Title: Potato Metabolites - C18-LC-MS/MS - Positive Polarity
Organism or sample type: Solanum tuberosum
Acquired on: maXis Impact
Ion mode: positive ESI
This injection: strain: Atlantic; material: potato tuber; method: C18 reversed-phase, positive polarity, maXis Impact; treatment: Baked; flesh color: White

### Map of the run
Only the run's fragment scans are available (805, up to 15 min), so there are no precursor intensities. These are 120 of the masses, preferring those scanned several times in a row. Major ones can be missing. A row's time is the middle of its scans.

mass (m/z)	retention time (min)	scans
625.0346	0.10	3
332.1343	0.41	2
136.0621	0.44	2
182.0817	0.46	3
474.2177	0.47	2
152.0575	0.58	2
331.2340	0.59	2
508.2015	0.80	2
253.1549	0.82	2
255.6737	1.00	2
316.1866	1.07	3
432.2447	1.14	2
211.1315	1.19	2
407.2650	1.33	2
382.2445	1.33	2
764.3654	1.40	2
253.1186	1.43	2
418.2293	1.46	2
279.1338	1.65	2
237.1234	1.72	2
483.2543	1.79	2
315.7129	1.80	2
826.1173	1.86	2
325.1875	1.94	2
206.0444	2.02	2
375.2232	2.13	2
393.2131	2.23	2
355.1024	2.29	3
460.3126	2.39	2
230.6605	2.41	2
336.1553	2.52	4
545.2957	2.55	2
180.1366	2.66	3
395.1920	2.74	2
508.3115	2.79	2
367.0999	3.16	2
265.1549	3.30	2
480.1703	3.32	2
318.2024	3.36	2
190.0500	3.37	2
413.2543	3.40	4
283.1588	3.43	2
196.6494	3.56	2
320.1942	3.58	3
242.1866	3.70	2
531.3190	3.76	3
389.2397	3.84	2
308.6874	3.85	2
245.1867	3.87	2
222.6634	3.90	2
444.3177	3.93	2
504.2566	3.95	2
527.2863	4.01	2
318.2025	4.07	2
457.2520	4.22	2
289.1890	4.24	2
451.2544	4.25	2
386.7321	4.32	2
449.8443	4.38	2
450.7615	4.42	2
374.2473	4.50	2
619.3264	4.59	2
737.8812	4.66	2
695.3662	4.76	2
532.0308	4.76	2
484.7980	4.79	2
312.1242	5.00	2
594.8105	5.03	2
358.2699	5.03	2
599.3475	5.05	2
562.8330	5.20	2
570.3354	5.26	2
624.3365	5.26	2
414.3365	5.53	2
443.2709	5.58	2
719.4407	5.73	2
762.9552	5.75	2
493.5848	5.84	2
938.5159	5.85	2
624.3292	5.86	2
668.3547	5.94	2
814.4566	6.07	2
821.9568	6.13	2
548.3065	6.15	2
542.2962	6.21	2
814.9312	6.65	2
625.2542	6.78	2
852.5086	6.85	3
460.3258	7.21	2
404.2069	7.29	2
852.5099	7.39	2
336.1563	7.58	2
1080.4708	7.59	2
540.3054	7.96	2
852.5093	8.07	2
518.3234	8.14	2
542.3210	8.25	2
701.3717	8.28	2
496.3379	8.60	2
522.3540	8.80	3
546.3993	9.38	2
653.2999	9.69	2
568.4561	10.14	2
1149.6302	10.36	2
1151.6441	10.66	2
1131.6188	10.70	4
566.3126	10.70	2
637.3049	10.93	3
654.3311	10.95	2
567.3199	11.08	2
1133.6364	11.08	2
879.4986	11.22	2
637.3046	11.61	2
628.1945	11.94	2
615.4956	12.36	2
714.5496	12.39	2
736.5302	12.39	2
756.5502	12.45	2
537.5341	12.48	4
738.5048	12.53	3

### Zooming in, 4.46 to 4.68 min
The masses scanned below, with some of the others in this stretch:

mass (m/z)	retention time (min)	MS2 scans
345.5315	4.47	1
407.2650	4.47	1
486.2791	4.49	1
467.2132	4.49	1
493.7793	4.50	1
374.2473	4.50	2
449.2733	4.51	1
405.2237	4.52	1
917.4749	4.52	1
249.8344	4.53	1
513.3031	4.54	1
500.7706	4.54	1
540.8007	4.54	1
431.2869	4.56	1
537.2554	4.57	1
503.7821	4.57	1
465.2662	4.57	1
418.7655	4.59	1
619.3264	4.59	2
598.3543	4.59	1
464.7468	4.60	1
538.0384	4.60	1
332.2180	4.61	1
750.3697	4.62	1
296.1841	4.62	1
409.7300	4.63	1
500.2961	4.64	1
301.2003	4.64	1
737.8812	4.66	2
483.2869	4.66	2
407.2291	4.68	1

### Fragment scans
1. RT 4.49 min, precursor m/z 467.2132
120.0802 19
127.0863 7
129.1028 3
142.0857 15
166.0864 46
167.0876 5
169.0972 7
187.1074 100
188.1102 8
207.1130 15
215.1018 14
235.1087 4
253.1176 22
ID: Composition C21H31N4O8+; not identified further. Confidence 1.00.
Assigned peaks:
  253.1176 C12H17N2O4+
  235.1087 C12H15N2O3+
  215.1018 C9H15N2O4+
  207.1130 C11H15N2O2+
  187.1074 C8H15N2O3+
  169.0972 C8H13N2O2+
  166.0864 C9H12NO2+
  142.0857 C7H12NO2+
  127.0863 C6H11N2O+

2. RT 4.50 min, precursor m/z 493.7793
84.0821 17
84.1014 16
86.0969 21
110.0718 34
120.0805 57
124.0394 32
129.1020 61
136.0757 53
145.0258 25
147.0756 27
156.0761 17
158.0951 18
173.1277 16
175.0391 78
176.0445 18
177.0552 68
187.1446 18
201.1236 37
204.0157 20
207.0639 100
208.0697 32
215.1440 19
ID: By mass alone: 147.0756 C5H11N2O3+, 86.0969 C5H12N+, 84.0821 C5H10N+.

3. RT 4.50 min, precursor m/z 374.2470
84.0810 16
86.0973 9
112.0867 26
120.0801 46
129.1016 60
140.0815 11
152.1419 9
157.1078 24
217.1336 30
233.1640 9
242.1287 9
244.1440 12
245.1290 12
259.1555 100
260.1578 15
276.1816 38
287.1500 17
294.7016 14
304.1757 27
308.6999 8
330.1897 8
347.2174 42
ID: By mass alone: 86.0973 C5H12N+, 84.0810 C5H10N+.

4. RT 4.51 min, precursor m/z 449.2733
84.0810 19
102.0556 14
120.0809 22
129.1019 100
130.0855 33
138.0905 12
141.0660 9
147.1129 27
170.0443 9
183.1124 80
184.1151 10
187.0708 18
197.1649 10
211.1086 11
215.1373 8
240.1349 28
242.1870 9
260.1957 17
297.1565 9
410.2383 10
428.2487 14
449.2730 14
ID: By mass alone: 102.0556 C4H8NO2+, 84.0810 C5H10N+.

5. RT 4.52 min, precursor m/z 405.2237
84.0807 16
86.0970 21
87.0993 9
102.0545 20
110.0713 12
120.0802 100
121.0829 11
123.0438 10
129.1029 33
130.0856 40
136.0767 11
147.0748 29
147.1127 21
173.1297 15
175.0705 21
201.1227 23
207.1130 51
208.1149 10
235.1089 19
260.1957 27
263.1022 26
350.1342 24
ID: By mass alone: 136.0767 C8H10NO+, 102.0545 C4H8NO2+, 86.0970 C5H12N+, 84.0807 C5H10N+.

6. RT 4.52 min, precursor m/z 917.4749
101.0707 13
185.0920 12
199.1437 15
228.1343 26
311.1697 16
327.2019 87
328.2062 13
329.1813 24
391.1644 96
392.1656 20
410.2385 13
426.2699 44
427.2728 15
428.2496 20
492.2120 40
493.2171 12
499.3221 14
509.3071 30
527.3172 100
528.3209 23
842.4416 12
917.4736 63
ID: C39H69N10O13S+; most likely C39H68N10O13S as [M+H]+. No structure assigned. Confidence 0.78.
Chance of each structure for C39H68N10O13S [M+H]+:
  0.15 CSCCC(NC(=O)C(CO)NC(=O)C1CCCN1C(=O)C(NC(=O)C(NC(=O)C(CCC(N)=O)NC(=O)C(NC(=O)C(N)C(C)C)C(C)C)C(C)C)C(C)O)C(=O)NCC(=O)O (in silico)
  0.85 none of these
Assigned peaks:
  917.4736 precursor
  842.4416 C37H64N9O11S+
  199.1437 C10H19N2O2+
  101.0707 C4H9N2O+

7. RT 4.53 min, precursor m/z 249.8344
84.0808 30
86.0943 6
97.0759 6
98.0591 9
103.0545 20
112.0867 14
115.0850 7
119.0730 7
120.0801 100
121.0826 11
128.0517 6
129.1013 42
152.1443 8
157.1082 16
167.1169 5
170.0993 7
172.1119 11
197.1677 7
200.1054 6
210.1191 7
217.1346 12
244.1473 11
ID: Unknown.

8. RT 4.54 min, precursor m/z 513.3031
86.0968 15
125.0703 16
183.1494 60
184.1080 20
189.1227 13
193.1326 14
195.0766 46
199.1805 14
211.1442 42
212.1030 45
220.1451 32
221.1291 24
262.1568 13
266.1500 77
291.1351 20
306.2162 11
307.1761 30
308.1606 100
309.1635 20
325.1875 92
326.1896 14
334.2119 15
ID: C23H41N6O7+; most likely C23H40N6O7 as [M+H]+. No structure assigned. Confidence 0.98.
Assigned peaks:
  334.2119 C18H28N3O3+
  325.1875 C15H25N4O4+
  308.1606 C15H22N3O4+
  291.1351 C15H19N2O4+
  266.1500 C13H20N3O3+
  221.1291 C12H17N2O2+
  220.1451 C12H18N3O+
  212.1030 C9H14N3O3+
  211.1442 C11H19N2O2+
  199.1805 C11H23N2O+
  195.0766 C9H11N2O3+
  193.1326 C11H17N2O+
  189.1227 C8H17N2O3+
  184.1080 C8H14N3O2+
  183.1494 C10H19N2O+
  125.0703 C6H9N2O+
  86.0968 C5H12N+

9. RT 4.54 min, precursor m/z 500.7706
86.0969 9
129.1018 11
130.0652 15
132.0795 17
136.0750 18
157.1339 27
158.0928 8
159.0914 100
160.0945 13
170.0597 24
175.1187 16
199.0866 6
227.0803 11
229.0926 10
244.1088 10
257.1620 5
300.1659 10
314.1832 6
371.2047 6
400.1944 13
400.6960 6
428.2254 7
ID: By mass alone: 130.0652 C9H8N+, 86.0969 C5H12N+.

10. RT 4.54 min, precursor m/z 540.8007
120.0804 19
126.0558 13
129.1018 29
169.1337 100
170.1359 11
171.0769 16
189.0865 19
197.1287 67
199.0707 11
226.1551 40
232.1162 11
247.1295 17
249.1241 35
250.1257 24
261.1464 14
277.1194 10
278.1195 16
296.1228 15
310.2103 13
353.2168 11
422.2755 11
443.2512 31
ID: No confident match or formula.

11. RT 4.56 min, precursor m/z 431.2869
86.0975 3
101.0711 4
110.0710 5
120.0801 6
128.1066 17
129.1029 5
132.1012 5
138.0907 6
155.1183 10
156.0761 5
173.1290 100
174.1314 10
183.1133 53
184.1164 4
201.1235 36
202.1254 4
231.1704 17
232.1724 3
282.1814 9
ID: C20H39N4O6+; most likely C20H38N4O6 as [M+H]+. No structure assigned. Confidence 0.98.
Assigned peaks:
  282.1814 C14H24N3O3+
  231.1704 C11H23N2O3+
  201.1235 C9H17N2O3+
  183.1133 C9H15N2O2+
  173.1290 C8H17N2O2+
  156.0761 C6H10N3O2+
  155.1183 C8H15N2O+
  138.0907 C8H12NO+
  132.1012 C6H14NO2+
  128.1066 C7H14NO+
  110.0710 C5H8N3+
  101.0711 C4H9N2O+

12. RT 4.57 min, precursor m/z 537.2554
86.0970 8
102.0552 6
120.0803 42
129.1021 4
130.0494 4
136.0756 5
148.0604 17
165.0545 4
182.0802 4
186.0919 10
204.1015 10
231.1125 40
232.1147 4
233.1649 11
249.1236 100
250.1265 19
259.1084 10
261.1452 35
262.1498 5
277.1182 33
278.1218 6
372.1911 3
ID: C25H37N4O9+; most likely C25H36N4O9 as [M+H]+. No structure assigned. This scan alone may not settle the call. Confidence 0.72.
Assigned peaks:
  277.1182 C14H17N2O4+
  261.1452 C11H21N2O5+
  259.1084 C14H15N2O3+
  249.1236 C13H17N2O3+
  233.1649 C14H21N2O+
  231.1125 C13H15N2O2+
  204.1015 C12H14NO2+
  186.0919 C12H12NO+
  165.0545 C9H9O3+
  148.0604 C5H10NO4+
  136.0756 C8H10NO+
  102.0552 C4H8NO2+
  86.0970 C5H12N+

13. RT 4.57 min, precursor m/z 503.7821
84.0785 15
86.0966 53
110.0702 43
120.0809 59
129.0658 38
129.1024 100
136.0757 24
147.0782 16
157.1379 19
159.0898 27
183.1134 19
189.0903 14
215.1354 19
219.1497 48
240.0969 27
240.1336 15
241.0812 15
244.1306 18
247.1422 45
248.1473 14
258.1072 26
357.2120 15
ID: By mass alone: 86.0966 C5H12N+.

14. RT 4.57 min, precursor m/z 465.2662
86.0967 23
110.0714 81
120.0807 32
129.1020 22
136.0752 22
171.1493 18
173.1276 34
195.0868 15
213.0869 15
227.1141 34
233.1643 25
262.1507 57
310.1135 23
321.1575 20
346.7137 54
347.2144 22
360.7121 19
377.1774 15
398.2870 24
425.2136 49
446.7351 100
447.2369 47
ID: By mass alone: 86.0967 C5H12N+.

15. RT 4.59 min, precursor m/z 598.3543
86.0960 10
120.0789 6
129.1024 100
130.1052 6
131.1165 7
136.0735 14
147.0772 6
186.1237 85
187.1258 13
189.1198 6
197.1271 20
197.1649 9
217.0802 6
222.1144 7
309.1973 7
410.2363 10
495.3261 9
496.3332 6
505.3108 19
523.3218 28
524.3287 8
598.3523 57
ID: C27H48N7O8+; most likely C27H47N7O8 as [M+H]+. No structure assigned. Confidence 0.87.
Assigned peaks:
  598.3523 precursor
  523.3218 C25H43N6O6+
  309.1973 C20H25N2O+
  197.1649 C11H21N2O+
  186.1237 C8H16N3O2+
  147.0772 C5H11N2O3+
  86.0960 C5H12N+

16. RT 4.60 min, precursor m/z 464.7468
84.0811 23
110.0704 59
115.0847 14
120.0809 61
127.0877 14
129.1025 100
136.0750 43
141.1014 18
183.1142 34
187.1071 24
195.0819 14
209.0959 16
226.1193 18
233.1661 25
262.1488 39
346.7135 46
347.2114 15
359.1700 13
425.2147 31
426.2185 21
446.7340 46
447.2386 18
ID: Losses from the precursor: H2O to 446.7340. By mass alone: 127.0877 C6H11N2O+, 84.0811 C5H10N+.

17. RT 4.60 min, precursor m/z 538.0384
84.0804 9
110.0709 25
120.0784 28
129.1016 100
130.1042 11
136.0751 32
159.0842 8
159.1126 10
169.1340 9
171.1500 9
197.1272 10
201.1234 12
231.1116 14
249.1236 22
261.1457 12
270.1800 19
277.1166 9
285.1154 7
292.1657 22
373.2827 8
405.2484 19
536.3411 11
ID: By mass alone: 84.0804 C5H10N+.

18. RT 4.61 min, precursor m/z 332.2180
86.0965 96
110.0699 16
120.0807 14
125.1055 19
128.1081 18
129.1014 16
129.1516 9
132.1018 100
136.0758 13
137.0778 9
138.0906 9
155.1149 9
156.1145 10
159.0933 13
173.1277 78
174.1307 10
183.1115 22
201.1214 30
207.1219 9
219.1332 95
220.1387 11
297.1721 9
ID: By mass alone: 128.1081 C7H14NO+, 86.0965 C5H12N+. Candidate ion formulas, none certain: C15H30N3O5+, score 0.16.

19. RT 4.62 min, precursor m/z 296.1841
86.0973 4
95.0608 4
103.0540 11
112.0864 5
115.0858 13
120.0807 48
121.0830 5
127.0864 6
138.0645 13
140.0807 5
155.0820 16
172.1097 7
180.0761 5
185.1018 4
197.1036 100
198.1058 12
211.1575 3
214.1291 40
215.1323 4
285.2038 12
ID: By mass alone: 115.0858 C5H11N2O+.

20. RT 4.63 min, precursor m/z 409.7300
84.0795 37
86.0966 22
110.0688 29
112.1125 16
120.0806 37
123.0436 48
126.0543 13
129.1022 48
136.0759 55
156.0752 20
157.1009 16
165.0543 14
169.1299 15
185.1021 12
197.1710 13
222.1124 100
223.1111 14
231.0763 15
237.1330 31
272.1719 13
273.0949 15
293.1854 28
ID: By mass alone: 112.1125 C7H14N+, 86.0966 C5H12N+, 84.0795 C5H10N+.

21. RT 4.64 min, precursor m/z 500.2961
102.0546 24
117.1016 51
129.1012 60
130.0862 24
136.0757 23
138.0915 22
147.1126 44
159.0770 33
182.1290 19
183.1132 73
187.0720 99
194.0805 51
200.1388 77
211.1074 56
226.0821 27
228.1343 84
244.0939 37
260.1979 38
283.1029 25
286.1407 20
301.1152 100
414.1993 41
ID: By mass alone: 117.1016 C5H13N2O+, 102.0546 C4H8NO2+.

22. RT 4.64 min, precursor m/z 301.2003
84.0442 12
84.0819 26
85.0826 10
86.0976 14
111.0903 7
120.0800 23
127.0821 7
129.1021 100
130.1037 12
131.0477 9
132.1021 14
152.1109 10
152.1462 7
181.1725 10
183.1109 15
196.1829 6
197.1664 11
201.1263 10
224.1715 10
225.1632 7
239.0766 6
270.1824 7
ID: By mass alone: 86.0976 C5H12N+, 84.0819 C5H10N+, 84.0442 C4H6NO+.

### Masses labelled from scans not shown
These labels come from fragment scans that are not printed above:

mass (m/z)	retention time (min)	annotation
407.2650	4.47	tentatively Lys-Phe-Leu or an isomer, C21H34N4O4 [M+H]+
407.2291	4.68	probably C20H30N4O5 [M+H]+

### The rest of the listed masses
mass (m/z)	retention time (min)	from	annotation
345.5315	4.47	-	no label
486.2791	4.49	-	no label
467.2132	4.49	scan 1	C21H31N4O8+
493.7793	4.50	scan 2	no label
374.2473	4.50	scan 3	no label
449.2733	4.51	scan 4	no label
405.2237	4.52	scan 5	no label
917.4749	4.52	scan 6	probably C39H68N10O13S [M+H]+
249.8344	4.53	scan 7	no label
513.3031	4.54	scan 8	probably C23H40N6O7 [M+H]+
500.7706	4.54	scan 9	no label
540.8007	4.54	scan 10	no label
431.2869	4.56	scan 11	probably C20H38N4O6 [M+H]+
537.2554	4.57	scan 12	probably C25H36N4O9 [M+H]+
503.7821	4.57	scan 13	no label
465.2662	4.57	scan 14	no label
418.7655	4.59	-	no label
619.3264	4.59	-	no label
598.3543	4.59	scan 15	probably C27H47N7O8 [M+H]+
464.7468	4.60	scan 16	no label
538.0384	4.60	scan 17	no label
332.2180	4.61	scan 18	no label
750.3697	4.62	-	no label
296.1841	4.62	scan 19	no label
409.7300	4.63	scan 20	no label
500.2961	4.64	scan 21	no label
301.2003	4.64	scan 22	no label
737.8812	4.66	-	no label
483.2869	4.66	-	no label